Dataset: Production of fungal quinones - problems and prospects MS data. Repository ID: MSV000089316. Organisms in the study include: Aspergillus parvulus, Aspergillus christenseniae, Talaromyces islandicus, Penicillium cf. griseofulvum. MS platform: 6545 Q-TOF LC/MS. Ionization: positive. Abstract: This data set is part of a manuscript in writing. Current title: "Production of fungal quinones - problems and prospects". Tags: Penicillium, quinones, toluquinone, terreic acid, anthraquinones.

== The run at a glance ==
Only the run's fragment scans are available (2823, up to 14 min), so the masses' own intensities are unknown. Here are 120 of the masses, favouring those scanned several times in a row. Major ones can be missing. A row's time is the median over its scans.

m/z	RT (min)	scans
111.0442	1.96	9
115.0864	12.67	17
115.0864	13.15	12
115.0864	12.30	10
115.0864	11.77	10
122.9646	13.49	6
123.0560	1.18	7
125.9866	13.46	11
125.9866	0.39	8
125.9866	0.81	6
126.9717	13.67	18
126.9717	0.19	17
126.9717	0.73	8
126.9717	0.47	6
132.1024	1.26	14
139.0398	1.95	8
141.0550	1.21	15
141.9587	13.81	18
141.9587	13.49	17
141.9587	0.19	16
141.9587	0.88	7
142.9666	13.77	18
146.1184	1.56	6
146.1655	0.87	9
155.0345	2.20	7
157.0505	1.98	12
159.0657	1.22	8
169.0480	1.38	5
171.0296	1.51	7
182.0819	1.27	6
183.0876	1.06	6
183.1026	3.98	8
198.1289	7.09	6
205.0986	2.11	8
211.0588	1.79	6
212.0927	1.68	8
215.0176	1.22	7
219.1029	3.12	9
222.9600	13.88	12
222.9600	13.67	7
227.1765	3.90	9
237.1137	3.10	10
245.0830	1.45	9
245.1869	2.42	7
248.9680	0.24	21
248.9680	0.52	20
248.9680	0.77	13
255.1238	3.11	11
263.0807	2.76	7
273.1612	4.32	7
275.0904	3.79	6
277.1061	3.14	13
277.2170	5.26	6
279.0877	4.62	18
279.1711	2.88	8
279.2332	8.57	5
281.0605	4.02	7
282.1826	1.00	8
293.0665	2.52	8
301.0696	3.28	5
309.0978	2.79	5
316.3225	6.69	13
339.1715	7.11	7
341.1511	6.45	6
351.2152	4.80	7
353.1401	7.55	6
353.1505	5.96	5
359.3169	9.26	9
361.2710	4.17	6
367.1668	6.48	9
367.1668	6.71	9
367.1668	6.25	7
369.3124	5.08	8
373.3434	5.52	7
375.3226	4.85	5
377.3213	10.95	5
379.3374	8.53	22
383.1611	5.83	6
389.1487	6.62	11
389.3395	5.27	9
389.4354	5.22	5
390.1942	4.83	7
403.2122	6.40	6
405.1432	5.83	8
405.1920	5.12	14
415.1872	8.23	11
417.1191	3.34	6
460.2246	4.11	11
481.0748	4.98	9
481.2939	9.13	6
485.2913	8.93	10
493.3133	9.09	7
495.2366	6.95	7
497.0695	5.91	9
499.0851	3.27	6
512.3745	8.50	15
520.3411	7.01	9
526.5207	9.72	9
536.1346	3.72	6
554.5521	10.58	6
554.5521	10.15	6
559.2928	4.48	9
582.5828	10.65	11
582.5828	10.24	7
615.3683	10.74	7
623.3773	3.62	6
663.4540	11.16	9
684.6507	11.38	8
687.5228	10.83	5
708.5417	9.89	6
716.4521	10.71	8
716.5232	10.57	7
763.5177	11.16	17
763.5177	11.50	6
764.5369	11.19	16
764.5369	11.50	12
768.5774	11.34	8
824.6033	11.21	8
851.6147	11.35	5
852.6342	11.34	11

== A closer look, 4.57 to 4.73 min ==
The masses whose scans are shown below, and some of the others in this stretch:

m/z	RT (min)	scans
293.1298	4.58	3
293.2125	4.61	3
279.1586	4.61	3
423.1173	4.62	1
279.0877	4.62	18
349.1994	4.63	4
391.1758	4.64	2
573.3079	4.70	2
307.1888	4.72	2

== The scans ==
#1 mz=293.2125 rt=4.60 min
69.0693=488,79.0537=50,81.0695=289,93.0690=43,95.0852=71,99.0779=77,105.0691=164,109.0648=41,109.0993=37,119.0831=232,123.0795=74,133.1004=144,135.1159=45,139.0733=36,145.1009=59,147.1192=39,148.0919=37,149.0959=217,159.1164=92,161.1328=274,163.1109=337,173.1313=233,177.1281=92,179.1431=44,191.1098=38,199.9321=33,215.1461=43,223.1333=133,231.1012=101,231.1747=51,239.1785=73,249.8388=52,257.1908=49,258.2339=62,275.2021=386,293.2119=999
The ion is C18H29O3+. Confidence 1.00.
Fragment ions:
  m/z 69.0693 C5H9+
  m/z 79.0537 C6H7+
  m/z 81.0695 C6H9+
  m/z 93.0690 C7H9+
  m/z 95.0852 C7H11+ loss of C11H18O3
  m/z 105.0691 C8H9+ loss of C10H20O3
  m/z 109.0648 C7H9O+ loss of C11H20O2
  m/z 109.0993 C8H13+ loss of C10H16O3
  m/z 123.0795 C8H11O+ loss of C10H18O2
  m/z 133.1004 C10H13+ loss of C8H16O3
  m/z 135.1159 C10H15+ loss of C8H14O3
  m/z 139.0733 C8H11O2+ loss of C10H18O
  m/z 145.1009 C11H13+ loss of C7H16O3
  m/z 149.0959 C10H13O+ loss of C8H16O2
  m/z 159.1164 C12H15+ loss of C6H14O3
  m/z 161.1328 C12H17+ loss of C6H12O3
  m/z 163.1109 C11H15O+ loss of C7H14O2
  m/z 173.1313 C13H17+ loss of C5H12O3
  m/z 177.1281 C12H17O+ loss of C6H12O2
  m/z 179.1431 C12H19O+ loss of C6H10O2
  m/z 223.1333 C13H19O3+ loss of C5H10
  m/z 231.1747 C16H23O+ loss of C2H6O2
  m/z 239.1785 C18H23+ loss of 3 H2O
  m/z 257.1908 C18H25O+ loss of 2 H2O
  m/z 275.2021 C18H27O2+ loss of H2O
  m/z 293.2119 precursor
Candidates for C18H28O3 [M+H]+, with the chance of each:
  FA 18:4+1O, CCC=CCC1C(=O)C=CC1CCCCCCCC(=O)O (0.06)
  none of these (0.94)

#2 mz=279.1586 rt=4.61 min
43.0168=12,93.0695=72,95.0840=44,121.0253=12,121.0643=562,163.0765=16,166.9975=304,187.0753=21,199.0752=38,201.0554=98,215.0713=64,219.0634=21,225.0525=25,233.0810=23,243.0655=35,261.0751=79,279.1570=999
Best ion formula, uncertain: C16H23O4+. A better scan would help confirm this. Confidence 0.64.
Fragment ions:
  m/z 93.0695 C7H9+ loss of C9H14O4
  m/z 95.0840 C7H11+ loss of C9H12O4
  m/z 121.0643 C8H9O+ loss of C8H14O3
  m/z 199.0752 C13H11O2+
  m/z 279.1570 precursor
Candidates for C16H22O4 [M+H]+, with the chance of each:
  Octyl hydrogen phthalate, CCCCCCCCOC(=O)c1ccccc1C(=O)O (0.10)
  none of these (0.90)

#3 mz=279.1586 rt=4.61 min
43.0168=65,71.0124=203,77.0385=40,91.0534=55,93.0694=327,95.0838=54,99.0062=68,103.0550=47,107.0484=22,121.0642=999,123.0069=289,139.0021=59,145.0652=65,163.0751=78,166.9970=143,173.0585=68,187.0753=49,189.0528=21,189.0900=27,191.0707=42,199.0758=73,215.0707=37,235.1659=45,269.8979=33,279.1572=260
Best ion formula, uncertain: C16H23O4+. A better scan would help confirm this. Confidence 0.55.
Fragment ions:
  m/z 43.0168 C2H3O+
  m/z 71.0124 C3H3O2+
  m/z 77.0385 C6H5+
  m/z 91.0534 C7H7+ loss of C9H16O4
  m/z 93.0694 C7H9+ loss of C9H14O4
  m/z 95.0838 C7H11+ loss of C9H12O4
  m/z 99.0062 C4H3O3+ loss of C12H20O
  m/z 103.0550 C8H7+ loss of C8H16O4
  m/z 121.0642 C8H9O+ loss of C8H14O3
  m/z 145.0652 C10H9O+ loss of C6H14O3
  m/z 163.0751 C10H11O2+ loss of C6H12O2
  m/z 191.0707 C11H11O3+ loss of C5H12O
  m/z 199.0758 C13H11O2+
  m/z 279.1572 precursor
Candidates for C16H22O4 [M+H]+, with the chance of each:
  Octyl hydrogen phthalate, CCCCCCCCOC(=O)c1ccccc1C(=O)O (0.10)
  none of these (0.90)

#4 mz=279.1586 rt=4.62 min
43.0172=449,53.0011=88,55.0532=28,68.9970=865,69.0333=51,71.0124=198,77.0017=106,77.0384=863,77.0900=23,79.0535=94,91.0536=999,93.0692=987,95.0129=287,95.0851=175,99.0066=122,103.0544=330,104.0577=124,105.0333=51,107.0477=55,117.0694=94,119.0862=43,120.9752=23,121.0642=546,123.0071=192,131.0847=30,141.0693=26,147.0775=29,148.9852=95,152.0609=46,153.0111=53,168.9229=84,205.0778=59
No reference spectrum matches. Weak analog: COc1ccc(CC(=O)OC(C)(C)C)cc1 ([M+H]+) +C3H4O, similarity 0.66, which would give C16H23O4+. Formula candidates: C16H23O4+ 0.19. By mass alone: 117.0694 C9H9+, 103.0544 C8H7+, 95.0851 C7H11+, 95.0129 C5H3O2+, 77.0384 C6H5+, 71.0124 C3H3O2+, 43.0172 C2H3O+.

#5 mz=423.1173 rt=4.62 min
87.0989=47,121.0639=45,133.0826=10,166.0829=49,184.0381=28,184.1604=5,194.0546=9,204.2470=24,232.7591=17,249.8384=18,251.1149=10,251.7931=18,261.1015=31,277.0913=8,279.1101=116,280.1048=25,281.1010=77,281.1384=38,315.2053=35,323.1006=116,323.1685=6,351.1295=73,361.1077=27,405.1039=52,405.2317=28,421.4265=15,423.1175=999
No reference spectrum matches. Formula candidates: C17H19N4O9+ 0.48; C20H20N2NaO7+ 0.10. Losses from the precursor: H2O to 405.1039.

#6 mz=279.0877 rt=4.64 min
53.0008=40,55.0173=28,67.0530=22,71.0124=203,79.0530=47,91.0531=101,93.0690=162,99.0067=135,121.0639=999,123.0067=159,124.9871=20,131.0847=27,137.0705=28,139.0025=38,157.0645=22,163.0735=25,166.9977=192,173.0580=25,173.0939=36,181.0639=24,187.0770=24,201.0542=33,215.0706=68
Ion C14H15O6+, likely [M+H]+ of C14H14O6; structure open. Confidence 0.82.
Fragment ions:
  m/z 53.0008 C3HO+
  m/z 71.0124 C3H3O2+
  m/z 79.0530 C6H7+
  m/z 91.0531 C7H7+ loss of C7H8O6
  m/z 93.0690 C7H9+ loss of C7H6O6
  m/z 99.0067 C4H3O3+ loss of C10H12O3
  m/z 121.0639 C8H9O+ loss of C6H6O5
  m/z 215.0706 C13H11O3+ loss of CH2O2 + H2O

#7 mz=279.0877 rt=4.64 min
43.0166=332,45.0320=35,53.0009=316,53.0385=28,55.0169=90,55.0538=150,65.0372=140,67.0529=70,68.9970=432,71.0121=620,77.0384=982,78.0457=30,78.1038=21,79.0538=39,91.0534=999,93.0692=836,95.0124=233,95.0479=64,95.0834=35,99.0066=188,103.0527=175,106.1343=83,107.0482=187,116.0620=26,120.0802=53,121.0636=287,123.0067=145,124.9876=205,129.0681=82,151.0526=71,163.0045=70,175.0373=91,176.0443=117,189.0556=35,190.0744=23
Ion C14H15O6+, likely [M+H]+ of C14H14O6; structure open. Confidence 0.76.
Fragment ions:
  m/z 43.0166 C2H3O+
  m/z 53.0009 C3HO+
  m/z 55.0169 C3H3O+
  m/z 55.0538 C4H7+
  m/z 65.0372 C5H5+
  m/z 67.0529 C5H7+
  m/z 68.9970 C3HO2+
  m/z 71.0121 C3H3O2+
  m/z 77.0384 C6H5+
  m/z 91.0534 C7H7+ loss of C7H8O6
  m/z 93.0692 C7H9+ loss of C7H6O6
  m/z 95.0124 C5H3O2+ loss of C9H12O4
  m/z 95.0479 C6H7O+ loss of C8H8O5
  m/z 99.0066 C4H3O3+ loss of C10H12O3
  m/z 103.0527 C8H7+ loss of C6H8O6
  m/z 107.0482 C7H7O+ loss of C7H8O5
  m/z 121.0636 C8H9O+ loss of C6H6O5
  m/z 129.0681 C10H9+ loss of C4H6O6
  m/z 151.0526 C12H7+
  m/z 175.0373 C10H7O3+ loss of C4H8O3

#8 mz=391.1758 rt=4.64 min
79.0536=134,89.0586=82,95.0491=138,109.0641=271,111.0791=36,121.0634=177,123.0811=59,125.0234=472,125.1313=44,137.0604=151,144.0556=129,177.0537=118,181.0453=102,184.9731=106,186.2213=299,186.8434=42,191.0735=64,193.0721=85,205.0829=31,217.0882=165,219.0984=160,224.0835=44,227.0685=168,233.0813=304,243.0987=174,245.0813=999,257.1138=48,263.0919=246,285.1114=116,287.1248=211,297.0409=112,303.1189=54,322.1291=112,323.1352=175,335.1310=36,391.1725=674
Ion C21H27O7+, likely [M+H]+ of C21H26O7; structure open. Confidence 0.94.
Fragment ions:
  m/z 79.0536 C6H7+
  m/z 89.0586 C4H9O2+
  m/z 95.0491 C6H7O+
  m/z 109.0641 C7H9O+
  m/z 121.0634 C8H9O+
  m/z 123.0811 C8H11O+
  m/z 125.0234 C6H5O3+
  m/z 125.1313 C9H17+
  m/z 137.0604 C8H9O2+
  m/z 177.0537 C10H9O3+
  m/z 227.0685 C14H11O3+ loss of C7H16O4
  m/z 233.0813 C13H13O4+ loss of C8H14O3
  m/z 243.0987 C15H15O3+ loss of C6H12O4
  m/z 245.0813 C14H13O4+ loss of C7H14O3
  m/z 257.1138 C16H17O3+ loss of C5H10O4
  m/z 263.0919 C14H15O5+ loss of C7H12O2
  m/z 285.1114 C17H17O4+ loss of C4H10O3
  m/z 287.1248 C17H19O4+ loss of C4H8O3
  m/z 303.1189 C17H19O5+ loss of C4H8O2
  m/z 391.1725 precursor
Candidates for C21H26O7 [M+H]+, with the chance of each:
  Cc1c(O)cc(=O)oc1C=CC=CC=CC1OC2OC(C)C(C)(O)C2(C)C1O (in silico) (0.10)
  COc1cc(C=CC=CC=CC2OC3OC(C)C(C)(O)C3(C)C2O)oc(=O)c1 (in silico) (0.10)
  none of these (0.80)

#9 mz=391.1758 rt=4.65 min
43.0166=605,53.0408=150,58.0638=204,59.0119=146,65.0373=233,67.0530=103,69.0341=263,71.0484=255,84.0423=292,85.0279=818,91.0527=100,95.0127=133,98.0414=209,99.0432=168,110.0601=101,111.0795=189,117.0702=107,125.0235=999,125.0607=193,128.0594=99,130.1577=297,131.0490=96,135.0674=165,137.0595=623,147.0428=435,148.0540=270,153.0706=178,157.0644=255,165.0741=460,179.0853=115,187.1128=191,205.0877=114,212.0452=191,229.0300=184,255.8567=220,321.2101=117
Ion C21H27O7+, likely [M+H]+ of C21H26O7; structure open. A better scan would help confirm this. Confidence 0.88.
Fragment ions:
  m/z 43.0166 C2H3O+
  m/z 59.0119 C2H3O2+
  m/z 65.0373 C5H5+
  m/z 67.0530 C5H7+
  m/z 69.0341 C4H5O+
  m/z 71.0484 C4H7O+
  m/z 85.0279 C4H5O2+
  m/z 91.0527 C7H7+
  m/z 95.0127 C5H3O2+
  m/z 99.0432 C5H7O2+
  m/z 111.0795 C7H11O+
  m/z 117.0702 C9H9+
  m/z 125.0235 C6H5O3+
  m/z 125.0607 C7H9O2+
  m/z 131.0490 C9H7O+
  m/z 137.0595 C8H9O2+
  m/z 147.0428 C9H7O2+
  m/z 153.0706 C12H9+
  m/z 157.0644 C11H9O+
  m/z 165.0741 C6H13O5+
  m/z 179.0853 C14H11+
  m/z 187.1128 C13H15O+
Candidates for C21H26O7 [M+H]+, with the chance of each:
  Cc1c(O)cc(=O)oc1C=CC=CC=CC1OC2OC(C)C(C)(O)C2(C)C1O (in silico) (0.09)
  COc1cc(C=CC=CC=CC2OC3OC(C)C(C)(O)C3(C)C2O)oc(=O)c1 (in silico) (0.09)
  none of these (0.82)

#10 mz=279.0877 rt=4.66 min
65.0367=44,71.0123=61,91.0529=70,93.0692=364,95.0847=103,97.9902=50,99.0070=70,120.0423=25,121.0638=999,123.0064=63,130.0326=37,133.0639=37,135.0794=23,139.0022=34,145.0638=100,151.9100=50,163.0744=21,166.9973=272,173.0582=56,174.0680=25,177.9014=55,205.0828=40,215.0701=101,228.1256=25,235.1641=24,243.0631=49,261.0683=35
Ion C14H15O6+, likely [M+H]+ of C14H14O6; structure open. Confidence 0.80.
Fragment ions:
  m/z 71.0123 C3H3O2+
  m/z 91.0529 C7H7+ loss of C7H8O6
  m/z 93.0692 C7H9+ loss of C7H6O6
  m/z 95.0847 C7H11+ loss of C7H4O6
  m/z 99.0070 C4H3O3+ loss of C10H12O3
  m/z 121.0638 C8H9O+ loss of C6H6O5
  m/z 145.0638 C10H9O+ loss of C4H6O5
  m/z 173.0582 C11H9O2+ loss of C3H6O4
  m/z 215.0701 C13H11O3+ loss of CH2O2 + H2O
  m/z 243.0631 C14H11O4+ loss of 2 H2O

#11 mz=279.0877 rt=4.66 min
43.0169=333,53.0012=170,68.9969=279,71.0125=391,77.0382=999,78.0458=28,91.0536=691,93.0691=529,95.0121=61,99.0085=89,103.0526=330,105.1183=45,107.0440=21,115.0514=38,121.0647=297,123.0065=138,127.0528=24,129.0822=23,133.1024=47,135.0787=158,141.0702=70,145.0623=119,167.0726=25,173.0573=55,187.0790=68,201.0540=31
Ion C14H15O6+, likely [M+H]+ of C14H14O6; structure open. Confidence 0.77.
Fragment ions:
  m/z 43.0169 C2H3O+
  m/z 53.0012 C3HO+
  m/z 68.9969 C3HO2+
  m/z 71.0125 C3H3O2+
  m/z 77.0382 C6H5+
  m/z 91.0536 C7H7+ loss of C7H8O6
  m/z 93.0691 C7H9+ loss of C7H6O6
  m/z 95.0121 C5H3O2+ loss of C9H12O4
  m/z 99.0085 C4H3O3+ loss of C10H12O3
  m/z 103.0526 C8H7+ loss of C6H8O6
  m/z 121.0647 C8H9O+ loss of C6H6O5
  m/z 135.0787 C9H11O+ loss of C5H4O5
  m/z 141.0702 C11H9+ loss of C3H6O6

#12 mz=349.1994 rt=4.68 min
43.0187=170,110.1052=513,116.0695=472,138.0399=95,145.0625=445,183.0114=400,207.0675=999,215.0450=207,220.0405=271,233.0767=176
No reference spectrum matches. No formula scored well. By mass alone: 116.0695 C5H10NO2+, 43.0187 C2H3O+.

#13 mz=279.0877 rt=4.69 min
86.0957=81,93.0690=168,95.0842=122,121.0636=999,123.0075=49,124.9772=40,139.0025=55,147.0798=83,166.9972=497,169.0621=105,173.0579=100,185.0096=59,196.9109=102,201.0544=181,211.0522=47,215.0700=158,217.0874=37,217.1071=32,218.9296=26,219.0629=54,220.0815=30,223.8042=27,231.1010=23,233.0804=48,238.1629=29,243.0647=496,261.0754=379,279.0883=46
Ion C14H15O6+, likely [M+H]+ of C14H14O6; structure open. Confidence 0.88.
Fragment ions:
  m/z 93.0690 C7H9+ loss of C7H6O6
  m/z 95.0842 C7H11+ loss of C7H4O6
  m/z 121.0636 C8H9O+ loss of C6H6O5
  m/z 147.0798 C10H11O+ loss of C4H4O5
  m/z 173.0579 C11H9O2+ loss of C3H6O4
  m/z 201.0544 C12H9O3+ loss of C2H6O3
  m/z 215.0700 C13H11O3+ loss of CH2O2 + H2O
  m/z 219.0629 C12H11O4+ loss of C2H4O2
  m/z 233.0804 C13H13O4+ loss of CH2O2
  m/z 243.0647 C14H11O4+ loss of 2 H2O
  m/z 261.0754 C14H13O5+ loss of H2O
  m/z 279.0883 precursor
Candidates for C14H14O6 [M+H]+, with the chance of each:
  CC=CC=CC=CC(O)=C1C(=O)OC(CC(=O)O)C1=O (in silico) (0.12)
  none of these (0.88)

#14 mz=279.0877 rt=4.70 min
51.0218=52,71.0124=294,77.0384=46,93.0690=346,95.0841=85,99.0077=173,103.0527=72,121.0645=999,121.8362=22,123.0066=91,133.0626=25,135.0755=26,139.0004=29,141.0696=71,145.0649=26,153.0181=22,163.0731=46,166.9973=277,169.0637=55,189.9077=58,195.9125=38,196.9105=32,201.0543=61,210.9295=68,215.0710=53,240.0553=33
Ion C14H15O6+, likely [M+H]+ of C14H14O6; structure open. Confidence 0.81.
Fragment ions:
  m/z 51.0218 C4H3+
  m/z 71.0124 C3H3O2+
  m/z 77.0384 C6H5+
  m/z 93.0690 C7H9+ loss of C7H6O6
  m/z 95.0841 C7H11+ loss of C7H4O6
  m/z 99.0077 C4H3O3+ loss of C10H12O3
  m/z 103.0527 C8H7+ loss of C6H8O6
  m/z 121.0645 C8H9O+ loss of C6H6O5
  m/z 141.0696 C11H9+ loss of C3H6O6
  m/z 169.0637 C12H9O+ loss of C2H6O5
  m/z 201.0543 C12H9O3+ loss of C2H6O3
  m/z 215.0710 C13H11O3+ loss of CH2O2 + H2O

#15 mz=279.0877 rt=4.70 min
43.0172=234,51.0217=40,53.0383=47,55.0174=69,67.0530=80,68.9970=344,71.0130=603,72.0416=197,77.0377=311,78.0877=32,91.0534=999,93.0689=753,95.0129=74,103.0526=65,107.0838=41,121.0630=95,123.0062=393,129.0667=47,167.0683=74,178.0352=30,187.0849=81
Ion C14H15O6+, likely [M+H]+ of C14H14O6; structure open. Confidence 0.75.
Fragment ions:
  m/z 43.0172 C2H3O+
  m/z 53.0383 C4H5+
  m/z 55.0174 C3H3O+
  m/z 67.0530 C5H7+
  m/z 68.9970 C3HO2+
  m/z 71.0130 C3H3O2+
  m/z 77.0377 C6H5+
  m/z 91.0534 C7H7+ loss of C7H8O6
  m/z 93.0689 C7H9+ loss of C7H6O6
  m/z 95.0129 C5H3O2+ loss of C9H12O4
  m/z 103.0526 C8H7+ loss of C6H8O6
  m/z 107.0838 C8H11+ loss of C6H4O6
  m/z 121.0630 C8H9O+ loss of C6H6O5
  m/z 167.0683 C9H11O3+ loss of C5H4O3

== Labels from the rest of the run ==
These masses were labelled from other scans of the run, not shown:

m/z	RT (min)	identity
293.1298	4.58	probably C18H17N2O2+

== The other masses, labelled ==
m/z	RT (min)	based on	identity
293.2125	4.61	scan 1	C18H29O3+
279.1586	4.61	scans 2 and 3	tentatively C16H23O4+
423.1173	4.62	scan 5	unknown
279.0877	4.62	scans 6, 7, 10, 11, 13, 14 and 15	probably C14H14O6 [M+H]+
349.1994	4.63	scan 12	unknown
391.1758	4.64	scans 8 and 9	probably C21H26O7 [M+H]+
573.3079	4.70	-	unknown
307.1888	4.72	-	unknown